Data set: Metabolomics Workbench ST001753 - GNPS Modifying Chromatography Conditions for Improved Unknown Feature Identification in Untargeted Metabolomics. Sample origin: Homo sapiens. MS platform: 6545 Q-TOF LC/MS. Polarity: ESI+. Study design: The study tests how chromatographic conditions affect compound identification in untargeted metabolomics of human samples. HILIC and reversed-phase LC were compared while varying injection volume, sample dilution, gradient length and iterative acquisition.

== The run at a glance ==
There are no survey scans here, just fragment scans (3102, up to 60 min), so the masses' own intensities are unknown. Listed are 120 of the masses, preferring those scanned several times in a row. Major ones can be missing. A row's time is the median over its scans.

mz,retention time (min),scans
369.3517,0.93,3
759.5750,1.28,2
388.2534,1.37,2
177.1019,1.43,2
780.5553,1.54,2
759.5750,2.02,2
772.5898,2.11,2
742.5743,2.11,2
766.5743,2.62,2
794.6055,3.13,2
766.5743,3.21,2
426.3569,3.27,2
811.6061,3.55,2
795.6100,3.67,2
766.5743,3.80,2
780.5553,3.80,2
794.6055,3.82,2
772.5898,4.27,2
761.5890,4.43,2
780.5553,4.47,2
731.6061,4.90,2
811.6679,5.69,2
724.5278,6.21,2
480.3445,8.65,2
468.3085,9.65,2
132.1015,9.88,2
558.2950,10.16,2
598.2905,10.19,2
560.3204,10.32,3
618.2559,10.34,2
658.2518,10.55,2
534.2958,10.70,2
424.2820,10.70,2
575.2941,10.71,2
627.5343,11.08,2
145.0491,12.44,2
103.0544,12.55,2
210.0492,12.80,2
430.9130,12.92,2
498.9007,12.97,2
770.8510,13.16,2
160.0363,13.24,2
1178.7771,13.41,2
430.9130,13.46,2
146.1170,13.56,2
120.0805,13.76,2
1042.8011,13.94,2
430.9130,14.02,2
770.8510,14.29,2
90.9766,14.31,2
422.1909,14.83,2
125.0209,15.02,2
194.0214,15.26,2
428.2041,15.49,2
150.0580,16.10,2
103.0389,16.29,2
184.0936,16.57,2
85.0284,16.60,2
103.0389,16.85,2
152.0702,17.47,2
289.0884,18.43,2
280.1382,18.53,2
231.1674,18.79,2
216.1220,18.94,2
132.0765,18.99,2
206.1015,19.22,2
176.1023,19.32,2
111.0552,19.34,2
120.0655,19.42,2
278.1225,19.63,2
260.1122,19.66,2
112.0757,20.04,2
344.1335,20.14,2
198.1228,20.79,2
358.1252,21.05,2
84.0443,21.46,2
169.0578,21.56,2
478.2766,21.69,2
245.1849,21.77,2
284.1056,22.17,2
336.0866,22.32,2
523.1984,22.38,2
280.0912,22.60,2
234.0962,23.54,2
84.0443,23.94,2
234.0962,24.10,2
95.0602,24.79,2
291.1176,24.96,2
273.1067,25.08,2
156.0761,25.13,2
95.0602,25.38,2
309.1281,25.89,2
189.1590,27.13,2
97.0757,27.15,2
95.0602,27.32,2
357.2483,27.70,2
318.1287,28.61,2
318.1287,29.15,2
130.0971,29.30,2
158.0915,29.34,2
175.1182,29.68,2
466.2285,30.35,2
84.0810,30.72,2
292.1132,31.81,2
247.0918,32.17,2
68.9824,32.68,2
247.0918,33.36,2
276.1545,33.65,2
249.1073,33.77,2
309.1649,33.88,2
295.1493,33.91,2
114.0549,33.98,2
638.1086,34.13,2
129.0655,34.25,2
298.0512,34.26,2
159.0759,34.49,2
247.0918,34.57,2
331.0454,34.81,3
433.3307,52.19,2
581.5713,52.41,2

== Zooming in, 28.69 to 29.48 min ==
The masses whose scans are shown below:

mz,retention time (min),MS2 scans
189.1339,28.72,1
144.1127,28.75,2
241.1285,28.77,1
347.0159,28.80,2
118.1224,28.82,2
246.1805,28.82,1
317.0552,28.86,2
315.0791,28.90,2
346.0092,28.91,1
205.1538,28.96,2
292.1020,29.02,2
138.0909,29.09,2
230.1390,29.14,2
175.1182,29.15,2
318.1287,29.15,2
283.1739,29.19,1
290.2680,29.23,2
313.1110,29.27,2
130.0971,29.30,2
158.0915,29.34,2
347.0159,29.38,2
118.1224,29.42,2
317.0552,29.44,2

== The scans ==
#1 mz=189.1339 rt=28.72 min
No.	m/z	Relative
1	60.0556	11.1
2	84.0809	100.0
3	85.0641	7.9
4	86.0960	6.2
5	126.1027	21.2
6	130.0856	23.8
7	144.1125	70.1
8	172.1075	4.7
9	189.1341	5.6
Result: Level 2: Homoarginine | C7H16N4O2 | [M+H]+ | NC(N)=NCCCCC(N)C(=O)O.
Peaks:
- 84.0809: C5H10N+
- 85.0641: C5H9O+
- 86.0960: C5H12N+
- 126.1027: C6H12N3+ loss of CH5NO2
- 130.0856: C6H12NO2+ from *CCCCC(N)C(=O)O
- 144.1125: C6H14N3O+ loss of CH3NO
- 172.1075: C7H14N3O2+ loss of NH3
- 189.1341: precursor

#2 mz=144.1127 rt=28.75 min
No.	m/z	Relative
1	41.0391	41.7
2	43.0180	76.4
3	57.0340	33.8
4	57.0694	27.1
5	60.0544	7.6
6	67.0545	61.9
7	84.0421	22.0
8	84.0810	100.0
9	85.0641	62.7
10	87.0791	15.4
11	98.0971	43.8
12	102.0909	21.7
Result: Ion formula C6H14N3O+; adduct and structure open. May be an in-source fragment.
Peaks:
- 41.0391: C3H5+
- 43.0180: C2H3O+
- 57.0340: C3H5O+ loss of C3H9N3
- 57.0694: C4H9+ loss of C2H5N3O
- 67.0545: C5H7+ loss of CH7N3O
- 84.0810: C5H10N+ loss of CH4N2O
- 85.0641: C5H9O+ loss of CH5N3
- 102.0909: C5H12NO+ loss of CH2N2

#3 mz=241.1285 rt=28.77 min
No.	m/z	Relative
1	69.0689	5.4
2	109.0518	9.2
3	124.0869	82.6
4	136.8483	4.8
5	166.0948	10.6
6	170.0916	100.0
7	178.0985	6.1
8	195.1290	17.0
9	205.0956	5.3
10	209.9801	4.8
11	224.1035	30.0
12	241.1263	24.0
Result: Ion C10H17N4O3+, likely [M+H]+ of C10H16N4O3; structure open.
Possible structures for C10H16N4O3 [M+H]+ (probability):
- Balenine, Cn1cnc(CC(NC(=O)CCN)C(=O)O)c1, p=0.18
- Anserine, Cn1cncc1CC(NC(=O)CCN)C(=O)O, p=0.05
- none of these, p=0.77
Peaks:
- 69.0689: C5H9+
- 109.0518: C4H5N4+
- 124.0869: C6H10N3+
- 170.0916: C7H12N3O2+ loss of C3H5NO
- 178.0985: C9H12N3O+ loss of CH5NO2
- 224.1035: C10H14N3O3+ loss of NH3

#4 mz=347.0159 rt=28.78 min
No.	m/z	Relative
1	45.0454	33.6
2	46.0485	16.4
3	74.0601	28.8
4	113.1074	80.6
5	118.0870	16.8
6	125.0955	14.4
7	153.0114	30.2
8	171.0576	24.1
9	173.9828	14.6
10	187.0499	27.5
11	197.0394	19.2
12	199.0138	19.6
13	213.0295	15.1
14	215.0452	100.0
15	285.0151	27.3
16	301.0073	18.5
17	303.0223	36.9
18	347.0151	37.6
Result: By mass alone: 118.0870 C5H12NO2+, 113.1074 C6H13N2+, 74.0601 C3H8NO+. No confident formula. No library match.

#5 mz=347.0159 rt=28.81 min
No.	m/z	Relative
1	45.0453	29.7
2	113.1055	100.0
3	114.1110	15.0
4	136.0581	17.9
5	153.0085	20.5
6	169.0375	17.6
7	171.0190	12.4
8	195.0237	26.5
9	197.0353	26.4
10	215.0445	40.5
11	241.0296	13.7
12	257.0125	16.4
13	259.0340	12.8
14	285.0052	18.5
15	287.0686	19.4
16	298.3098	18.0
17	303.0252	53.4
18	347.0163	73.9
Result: Neutral losses: CO2 to 303.0252. No confident formula. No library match.

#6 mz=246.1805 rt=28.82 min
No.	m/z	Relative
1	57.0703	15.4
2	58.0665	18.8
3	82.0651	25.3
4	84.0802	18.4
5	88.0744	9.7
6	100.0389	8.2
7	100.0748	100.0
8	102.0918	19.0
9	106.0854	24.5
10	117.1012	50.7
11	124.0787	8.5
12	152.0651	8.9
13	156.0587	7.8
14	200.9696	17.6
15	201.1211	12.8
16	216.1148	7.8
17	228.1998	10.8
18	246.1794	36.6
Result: By mass alone: 117.1012 C5H13N2O+, 106.0854 C4H12NO2+, 88.0744 C4H10NO+, 84.0802 C5H10N+, 82.0651 C5H8N+, 58.0665 C3H8N+, 57.0703 C4H9+. Possible markers: 84.0802 (lysine or pipecolate immonium). Formula candidates: C11H24N3O3+, score 0.19. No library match.

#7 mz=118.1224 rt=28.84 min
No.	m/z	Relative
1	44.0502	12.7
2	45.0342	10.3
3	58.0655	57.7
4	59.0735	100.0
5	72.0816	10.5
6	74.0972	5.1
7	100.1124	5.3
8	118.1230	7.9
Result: Likely N,N-Diethylethanolamine, CCN(CC)CCO (C6H15NO, [M+H]+).
Possible structures for C6H15NO [M+H]+ (probability):
- N,N-Diethylethanolamine, CCN(CC)CCO, p=0.80
- none of these, p=0.20
Peaks:
- 44.0502: C2H6N+ loss of C4H10O
- 45.0342: C2H5O+ loss of C4H11N
- 58.0655: C3H8N+ loss of C3H8O
- 72.0816: C4H10N+ loss of C2H6O
- 74.0972: C4H12N+ loss of C2H4O
- 100.1124: C6H14N+ loss of H2O
- 118.1230: precursor

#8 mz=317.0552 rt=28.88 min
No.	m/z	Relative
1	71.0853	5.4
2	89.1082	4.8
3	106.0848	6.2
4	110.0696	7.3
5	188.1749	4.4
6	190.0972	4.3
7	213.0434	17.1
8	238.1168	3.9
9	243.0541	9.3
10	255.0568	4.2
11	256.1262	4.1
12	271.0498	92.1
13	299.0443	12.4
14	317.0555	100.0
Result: Neutral losses: H2O to 299.0443, CH2O2 to 271.0498, C2H2O3 to 243.0541. By mass alone: 106.0848 C4H12NO2+, 89.1082 C4H13N2+, 71.0853 C5H11+. Formula candidates: C10H13N4O6S+, score 0.28. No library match.

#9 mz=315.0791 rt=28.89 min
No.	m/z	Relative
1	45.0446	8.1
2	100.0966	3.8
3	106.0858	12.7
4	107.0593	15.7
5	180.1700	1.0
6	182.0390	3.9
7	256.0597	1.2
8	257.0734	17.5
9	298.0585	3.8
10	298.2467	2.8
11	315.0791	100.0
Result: [M+Na]+ of C10H16N2O8; best candidate, uncertain: EDTA, O=C(O)CN(CCN(CC(=O)O)CC(=O)O)CC(=O)O.
Possible structures for C10H16N2O8 [M+Na]+ (probability):
- EDTA, O=C(O)CN(CCN(CC(=O)O)CC(=O)O)CC(=O)O, p=0.64
- none of these, p=0.36
Peaks:
- 106.0858: C4H12NO2+
- 257.0734: C8H14N2NaO6+ loss of C2H2O2
- 315.0791: precursor

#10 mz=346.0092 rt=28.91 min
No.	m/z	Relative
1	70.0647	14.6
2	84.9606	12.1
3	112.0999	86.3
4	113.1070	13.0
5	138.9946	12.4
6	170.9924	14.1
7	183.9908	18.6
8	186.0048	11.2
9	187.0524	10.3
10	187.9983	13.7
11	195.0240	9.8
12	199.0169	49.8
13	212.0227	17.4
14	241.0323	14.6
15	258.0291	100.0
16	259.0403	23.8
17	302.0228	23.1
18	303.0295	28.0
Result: By mass alone: 113.1070 C6H13N2+, 70.0647 C4H8N+. No confident formula. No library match.

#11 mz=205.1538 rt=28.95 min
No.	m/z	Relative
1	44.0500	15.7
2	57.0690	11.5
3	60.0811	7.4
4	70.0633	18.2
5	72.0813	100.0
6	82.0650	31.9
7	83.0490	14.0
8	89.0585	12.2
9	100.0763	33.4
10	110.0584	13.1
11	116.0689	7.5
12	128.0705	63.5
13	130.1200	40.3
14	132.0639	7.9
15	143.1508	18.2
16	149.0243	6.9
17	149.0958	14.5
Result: Ion formula probably C9H21N2O3+.
Peaks:
- 44.0500: C2H6N+
- 57.0690: C4H9+
- 60.0811: C3H10N+
- 72.0813: C4H10N+
- 82.0650: C5H8N+
- 83.0490: C5H7O+
- 89.0585: C4H9O2+
- 100.0763: C5H10NO+
- 128.0705: C6H10NO2+

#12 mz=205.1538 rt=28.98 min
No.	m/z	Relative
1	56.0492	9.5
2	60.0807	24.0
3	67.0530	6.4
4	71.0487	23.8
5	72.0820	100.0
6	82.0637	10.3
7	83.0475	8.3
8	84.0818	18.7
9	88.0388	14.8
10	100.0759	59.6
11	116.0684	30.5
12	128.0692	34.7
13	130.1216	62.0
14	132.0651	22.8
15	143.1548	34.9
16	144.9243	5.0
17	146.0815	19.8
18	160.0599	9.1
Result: Ion formula probably C9H21N2O3+.
Peaks:
- 56.0492: C3H6N+
- 60.0807: C3H10N+
- 67.0530: C5H7+
- 71.0487: C4H7O+
- 72.0820: C4H10N+
- 82.0637: C5H8N+
- 84.0818: C5H10N+
- 88.0388: C3H6NO2+
- 100.0759: C5H10NO+
- 128.0692: C6H10NO2+
- 130.1216: C7H16NO+ loss of C2H5NO2
- 132.0651: C5H10NO3+ loss of C4H11N
- 143.1548: C8H19N2+ loss of CH2O3
- 146.0815: C6H12NO3+ loss of C3H9N

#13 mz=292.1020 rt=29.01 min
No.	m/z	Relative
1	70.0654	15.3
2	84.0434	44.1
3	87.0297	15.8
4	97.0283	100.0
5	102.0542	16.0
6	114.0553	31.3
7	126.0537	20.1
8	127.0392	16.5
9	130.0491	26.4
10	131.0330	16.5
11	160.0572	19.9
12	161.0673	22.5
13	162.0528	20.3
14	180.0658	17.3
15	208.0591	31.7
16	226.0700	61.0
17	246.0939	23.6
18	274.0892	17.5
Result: [M+H-H2O]+ of C11H19NO9; a weak lead is O=C(O)CCC(NCC(=O)C(O)C(O)C(O)CO)C(=O)O or something close to it.
Possible structures for C11H19NO9 [M+H-H2O]+ (probability):
- O=C(O)CCC(NCC(=O)C(O)C(O)C(O)CO)C(=O)O, p=0.38
- none of these, p=0.62
Peaks:
- 70.0654: C4H8N+
- 84.0434: C4H6NO+
- 97.0283: C5H5O2+
- 102.0542: C4H8NO2+
- 114.0553: C5H8NO2+
- 126.0537: C6H8NO2+
- 127.0392: C6H7O3+
- 130.0491: C5H8NO3+
- 131.0330: C5H7O4+
- 180.0658: C9H10NO3+
- 208.0591: C10H10NO4+
- 226.0700: C10H12NO5+

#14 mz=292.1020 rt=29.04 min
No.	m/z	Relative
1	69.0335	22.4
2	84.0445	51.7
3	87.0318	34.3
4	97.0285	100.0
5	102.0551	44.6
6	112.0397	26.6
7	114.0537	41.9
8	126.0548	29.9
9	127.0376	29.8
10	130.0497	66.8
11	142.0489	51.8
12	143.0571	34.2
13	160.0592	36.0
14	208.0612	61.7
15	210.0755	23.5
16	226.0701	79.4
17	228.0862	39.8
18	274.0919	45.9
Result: Ion formula C11H18NO8+; adduct and structure open.
Peaks:
- 69.0335: C4H5O+
- 84.0445: C4H6NO+
- 97.0285: C5H5O2+
- 102.0551: C4H8NO2+
- 112.0397: C5H6NO2+
- 114.0537: C5H8NO2+
- 126.0548: C6H8NO2+
- 127.0376: C6H7O3+
- 130.0497: C5H8NO3+
- 142.0489: C6H8NO3+
- 160.0592: C6H10NO4+
- 208.0612: C10H10NO4+
- 210.0755: C10H12NO4+
- 226.0701: C10H12NO5+
- 228.0862: C10H14NO5+ loss of CH2O2 + H2O
- 274.0919: C11H16NO7+ loss of H2O

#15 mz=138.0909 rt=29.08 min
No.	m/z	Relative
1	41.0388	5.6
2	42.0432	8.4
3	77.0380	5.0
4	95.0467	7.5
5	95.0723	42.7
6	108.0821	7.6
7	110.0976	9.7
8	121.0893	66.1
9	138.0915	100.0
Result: Ion C8H12NO+, likely [M+H]+ of C8H11NO; structure open.
Possible structures (probability):
- 2,4,6-Trimethylpyridine 1-oxide, Cc1cc(C)[n+]([O-])c(C)c1 as [M+H]+, p=0.25
- 1-hydroxy-2,4,5-trimethylpyridin-1-ium, Cc1cc(C)[n+](O)cc1C as [M]+, p=0.13
- 1-hydroxy-2,3,6-trimethylpyridin-1-ium, Cc1ccc(C)[n+](O)c1C as [M]+, p=0.09
- 1-hydroxy-2,3,4-trimethylpyridin-1-ium, Cc1cc[n+](O)c(C)c1C as [M]+, p=0.07
- 2,3,5-trimethyl-1-oxidopyridin-1-ium, Cc1cc(C)c(C)[n+]([O-])c1 as [M+H]+, p=0.04
- none of these, p=0.42
Peaks:
- 41.0388: C3H5+ loss of C5H7NO
- 77.0380: C6H5+ loss of C2H7NO
- 108.0821: C7H10N+ loss of CH2O
- 110.0976: C7H12N+ loss of CO
- 138.0915: precursor

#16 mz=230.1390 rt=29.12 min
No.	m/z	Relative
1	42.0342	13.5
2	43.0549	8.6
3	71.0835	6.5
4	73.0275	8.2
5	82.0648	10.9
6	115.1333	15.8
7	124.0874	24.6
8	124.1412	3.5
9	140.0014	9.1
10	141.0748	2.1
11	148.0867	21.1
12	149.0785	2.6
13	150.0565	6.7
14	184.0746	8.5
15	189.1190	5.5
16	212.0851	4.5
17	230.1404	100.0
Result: By mass alone: 73.0275 C3H5O2+, 43.0549 C3H7+, 42.0342 C2H4N+. No confident formula. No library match.

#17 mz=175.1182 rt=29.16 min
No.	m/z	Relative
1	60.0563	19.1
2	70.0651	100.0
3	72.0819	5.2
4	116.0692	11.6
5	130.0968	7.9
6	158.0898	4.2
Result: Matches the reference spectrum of Arginine. Formula C6H14N4O2, ion [M+H]+, structure N=C(N)NCCCC(N)C(=O)O.
Peaks:
- 70.0651: C4H8N+
- 72.0819: C4H10N+
- 130.0968: C5H12N3O+ loss of CH3NO

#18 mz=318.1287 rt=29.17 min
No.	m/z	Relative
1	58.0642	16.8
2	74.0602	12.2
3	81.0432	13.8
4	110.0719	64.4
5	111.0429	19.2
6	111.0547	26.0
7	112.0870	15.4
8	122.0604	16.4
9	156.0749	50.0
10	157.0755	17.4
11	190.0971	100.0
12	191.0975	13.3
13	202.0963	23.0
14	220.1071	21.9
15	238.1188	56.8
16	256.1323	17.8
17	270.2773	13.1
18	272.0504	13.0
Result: Ion C12H20N3O7+, likely [M+H]+ of C12H19N3O7; structure open. A better scan would help confirm this.
Possible structures for C12H19N3O7 [M+H]+ (probability):
- <small>D</small>-Fructose-<small>L</small>-histidine, O=C(O)C(Cc1cnc[nH]1)NCC(=O)C(O)C(O)C(O)CO, p=0.18
- N-(1-Deoxy-1-fructosyl)histidine, O=C(O)C(Cc1c[nH]cn1)NCC1(O)OC(CO)C(O)C1O, p=0.11
- O=C(O)C(Cc1cnc[nH]1)NCC1(O)OCC(O)C(O)C1O, p=0.04
- none of these, p=0.67
Peaks:
- 58.0642: C3H8N+
- 74.0602: C3H8NO+
- 81.0432: C4H5N2+
- 110.0719: C5H8N3+
- 111.0547: C5H7N2O+
- 112.0870: C5H10N3+
- 122.0604: C7H8NO+
- 190.0971: C10H12N3O+
- 202.0963: C11H12N3O+
- 220.1071: C11H14N3O2+
- 238.1188: C11H16N3O3+ loss of CH4O4

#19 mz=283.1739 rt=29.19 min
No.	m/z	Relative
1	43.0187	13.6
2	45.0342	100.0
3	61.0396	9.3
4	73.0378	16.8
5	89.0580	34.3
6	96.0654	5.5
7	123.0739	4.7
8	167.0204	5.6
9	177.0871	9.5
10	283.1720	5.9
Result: [M+H]+ of C12H26O7; best candidate, uncertain: Hexaethylene glycol, OCCOCCOCCOCCOCCOCCO. A better scan would help confirm this.
Possible structures for C12H26O7 [M+H]+ (probability):
- Hexaethylene glycol, OCCOCCOCCOCCOCCOCCO, p=0.69
- none of these, p=0.31
Peaks:
- 43.0187: C2H3O+
- 45.0342: C2H5O+
- 283.1720: precursor

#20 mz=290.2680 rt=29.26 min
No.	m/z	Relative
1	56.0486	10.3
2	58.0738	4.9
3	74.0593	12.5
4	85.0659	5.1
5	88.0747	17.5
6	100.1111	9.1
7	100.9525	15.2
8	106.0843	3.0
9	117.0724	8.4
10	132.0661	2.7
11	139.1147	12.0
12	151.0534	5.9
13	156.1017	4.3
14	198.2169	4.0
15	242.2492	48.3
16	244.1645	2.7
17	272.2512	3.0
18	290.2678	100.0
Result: Ion formula probably C16H36NO3+.
Peaks:
- 56.0486: C3H6N+
- 74.0593: C3H8NO+
- 85.0659: C5H9O+
- 88.0747: C4H10NO+
- 100.1111: C6H14N+
- 242.2492: C15H32NO+ loss of CH4O2
- 290.2678: precursor

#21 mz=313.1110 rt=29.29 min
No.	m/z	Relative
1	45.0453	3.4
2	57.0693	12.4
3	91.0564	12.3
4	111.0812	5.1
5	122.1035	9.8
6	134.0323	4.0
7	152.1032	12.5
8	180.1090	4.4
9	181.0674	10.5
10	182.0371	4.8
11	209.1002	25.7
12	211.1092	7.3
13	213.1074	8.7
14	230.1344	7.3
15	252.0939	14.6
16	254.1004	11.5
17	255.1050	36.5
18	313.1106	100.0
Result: Neutral losses: C5H8O4 to 181.0674. By mass alone: 57.0693 C4H9+. No confident formula. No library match.

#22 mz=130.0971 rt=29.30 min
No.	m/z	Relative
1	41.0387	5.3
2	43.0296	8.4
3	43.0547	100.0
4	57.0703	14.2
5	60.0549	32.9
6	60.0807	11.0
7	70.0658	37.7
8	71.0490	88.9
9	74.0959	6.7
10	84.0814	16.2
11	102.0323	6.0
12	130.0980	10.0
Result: Ion C5H12N3O+, likely [M+H]+ of C5H11N3O; structure open.
Possible structures (probability):
- 4-guanidinobutanal, N=C(N)NCCCC=O as [M+H]+, p=0.34
- 1-(diaminomethylidene)pyrrolidin-1-ium-2-ol, NC(N)=[N+]1CCCC1O as [M+H]+, p=0.11
- none of these, p=0.55
Peaks:
- 41.0387: C3H5+ loss of C2H7N3O
- 43.0547: C3H7+ loss of C2H5N3O
- 57.0703: C4H9+ loss of CH3N3O
- 60.0807: C3H10N+ loss of C2H2N2O
- 70.0658: C4H8N+ loss of CH4N2O
- 71.0490: C4H7O+ loss of CH5N3
- 74.0959: C4H12N+ loss of CN2O
- 130.0980: precursor

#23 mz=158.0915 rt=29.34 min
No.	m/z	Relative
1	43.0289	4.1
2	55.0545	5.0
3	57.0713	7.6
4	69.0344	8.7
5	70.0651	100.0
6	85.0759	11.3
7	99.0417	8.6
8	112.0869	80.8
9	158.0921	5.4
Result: Ion C6H12N3O2+, likely [M+H]+ of C6H11N3O2; structure open.
Possible structures for C6H11N3O2 [M+H]+ (probability):
- 2-amino-5-(cyanoamino)pentanoic acid, N#CNCCCC(N)C(=O)O, p=0.15
- NC1=NCCCC(C(=O)O)N1, p=0.15
- 2-amino-2-(propyliminomethylimino)acetic acid, CCCN=CN=C(N)C(=O)O, p=0.04
- none of these, p=0.66
Peaks:
- 55.0545: C4H7+
- 57.0713: C4H9+
- 69.0344: C4H5O+ loss of C2H7N3O
- 70.0651: C4H8N+ loss of C2H4N2O2
- 85.0759: C4H9N2+ loss of C2H3NO2
- 112.0869: C5H10N3+ loss of CH2O2
- 158.0921: precursor

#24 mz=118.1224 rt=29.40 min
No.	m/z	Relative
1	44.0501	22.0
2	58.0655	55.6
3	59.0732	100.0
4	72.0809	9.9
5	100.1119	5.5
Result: Likely N,N-Diethylethanolamine, CCN(CC)CCO (C6H15NO, [M+H]+).
Possible structures for C6H15NO [M+H]+ (probability):
- N,N-Diethylethanolamine, CCN(CC)CCO, p=0.80
- none of these, p=0.20
Peaks:
- 44.0501: C2H6N+ loss of C4H10O
- 58.0655: C3H8N+ loss of C3H8O
- 72.0809: C4H10N+ loss of C2H6O
- 100.1119: C6H14N+ loss of H2O

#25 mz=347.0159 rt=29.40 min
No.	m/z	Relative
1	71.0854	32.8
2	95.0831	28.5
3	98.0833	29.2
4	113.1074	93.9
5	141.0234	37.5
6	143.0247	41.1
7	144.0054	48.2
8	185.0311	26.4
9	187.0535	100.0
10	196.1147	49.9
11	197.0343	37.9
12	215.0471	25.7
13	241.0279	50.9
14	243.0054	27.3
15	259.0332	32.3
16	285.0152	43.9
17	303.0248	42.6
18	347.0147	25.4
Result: Neutral losses: CO2 to 303.0248. By mass alone: 113.1074 C6H13N2+, 71.0854 C5H11+. No confident formula. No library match.

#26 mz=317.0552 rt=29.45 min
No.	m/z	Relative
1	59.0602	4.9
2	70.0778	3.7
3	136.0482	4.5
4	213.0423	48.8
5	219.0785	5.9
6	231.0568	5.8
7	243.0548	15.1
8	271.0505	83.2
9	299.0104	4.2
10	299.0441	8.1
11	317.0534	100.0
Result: Neutral losses: CH2O2 to 271.0505, C2H2O3 to 243.0548. By mass alone: 59.0602 C2H7N2+. Formula candidates: C10H13N4O6S+, score 0.45. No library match.

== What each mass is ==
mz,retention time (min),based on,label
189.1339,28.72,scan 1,"putatively Homoarginine, C7H16N4O2 [M+H]+"
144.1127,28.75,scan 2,C6H14N3O+
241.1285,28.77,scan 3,probably C10H16N4O3 [M+H]+
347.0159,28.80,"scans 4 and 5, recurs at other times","unassigned (perhaps background, or a peak's tail)"
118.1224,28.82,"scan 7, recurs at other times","likely N,N-Diethylethanolamine, C6H15NO [M+H]+, usually a lab contaminant (perhaps background, or a peak's tail)"
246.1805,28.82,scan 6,unassigned
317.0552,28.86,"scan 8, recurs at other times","unassigned (perhaps background, or a peak's tail)"
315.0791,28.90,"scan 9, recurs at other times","tentatively EDTA, C10H16N2O8 [M+Na]+, usually a lab contaminant (perhaps background, or a peak's tail)"
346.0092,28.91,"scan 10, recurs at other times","unassigned (perhaps background, or a peak's tail)"
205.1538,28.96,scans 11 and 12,tentatively C9H21N2O3+
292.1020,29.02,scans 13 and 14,"tentatively O=C(O)CCC(NCC(=O)C(O)C(O)C(O)CO)C(=O)O or an isomer, C11H19NO9 [M+H-H2O]+"
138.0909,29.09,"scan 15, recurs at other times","probably C8H11NO [M+H]+ (perhaps background, or a peak's tail)"
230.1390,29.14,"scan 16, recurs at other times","unassigned (perhaps background, or a peak's tail)"
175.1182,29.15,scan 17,"putatively Arginine, C6H14N4O2 [M+H]+"
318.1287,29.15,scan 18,probably C12H19N3O7 [M+H]+
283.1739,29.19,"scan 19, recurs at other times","tentatively Hexaethylene glycol, C12H26O7 [M+H]+, usually a lab contaminant (perhaps background, or a peak's tail)"
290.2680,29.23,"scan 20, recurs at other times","tentatively C16H36NO3+ (perhaps background, or a peak's tail)"
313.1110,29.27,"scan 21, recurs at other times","unassigned (perhaps background, or a peak's tail)"
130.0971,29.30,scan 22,probably C5H11N3O [M+H]+
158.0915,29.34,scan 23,probably C6H11N3O2 [M+H]+
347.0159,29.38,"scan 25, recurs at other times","unassigned (perhaps background, or a peak's tail)"
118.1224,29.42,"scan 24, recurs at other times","likely N,N-Diethylethanolamine, C6H15NO [M+H]+, usually a lab contaminant (perhaps background, or a peak's tail)"
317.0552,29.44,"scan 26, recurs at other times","unassigned (perhaps background, or a peak's tail)"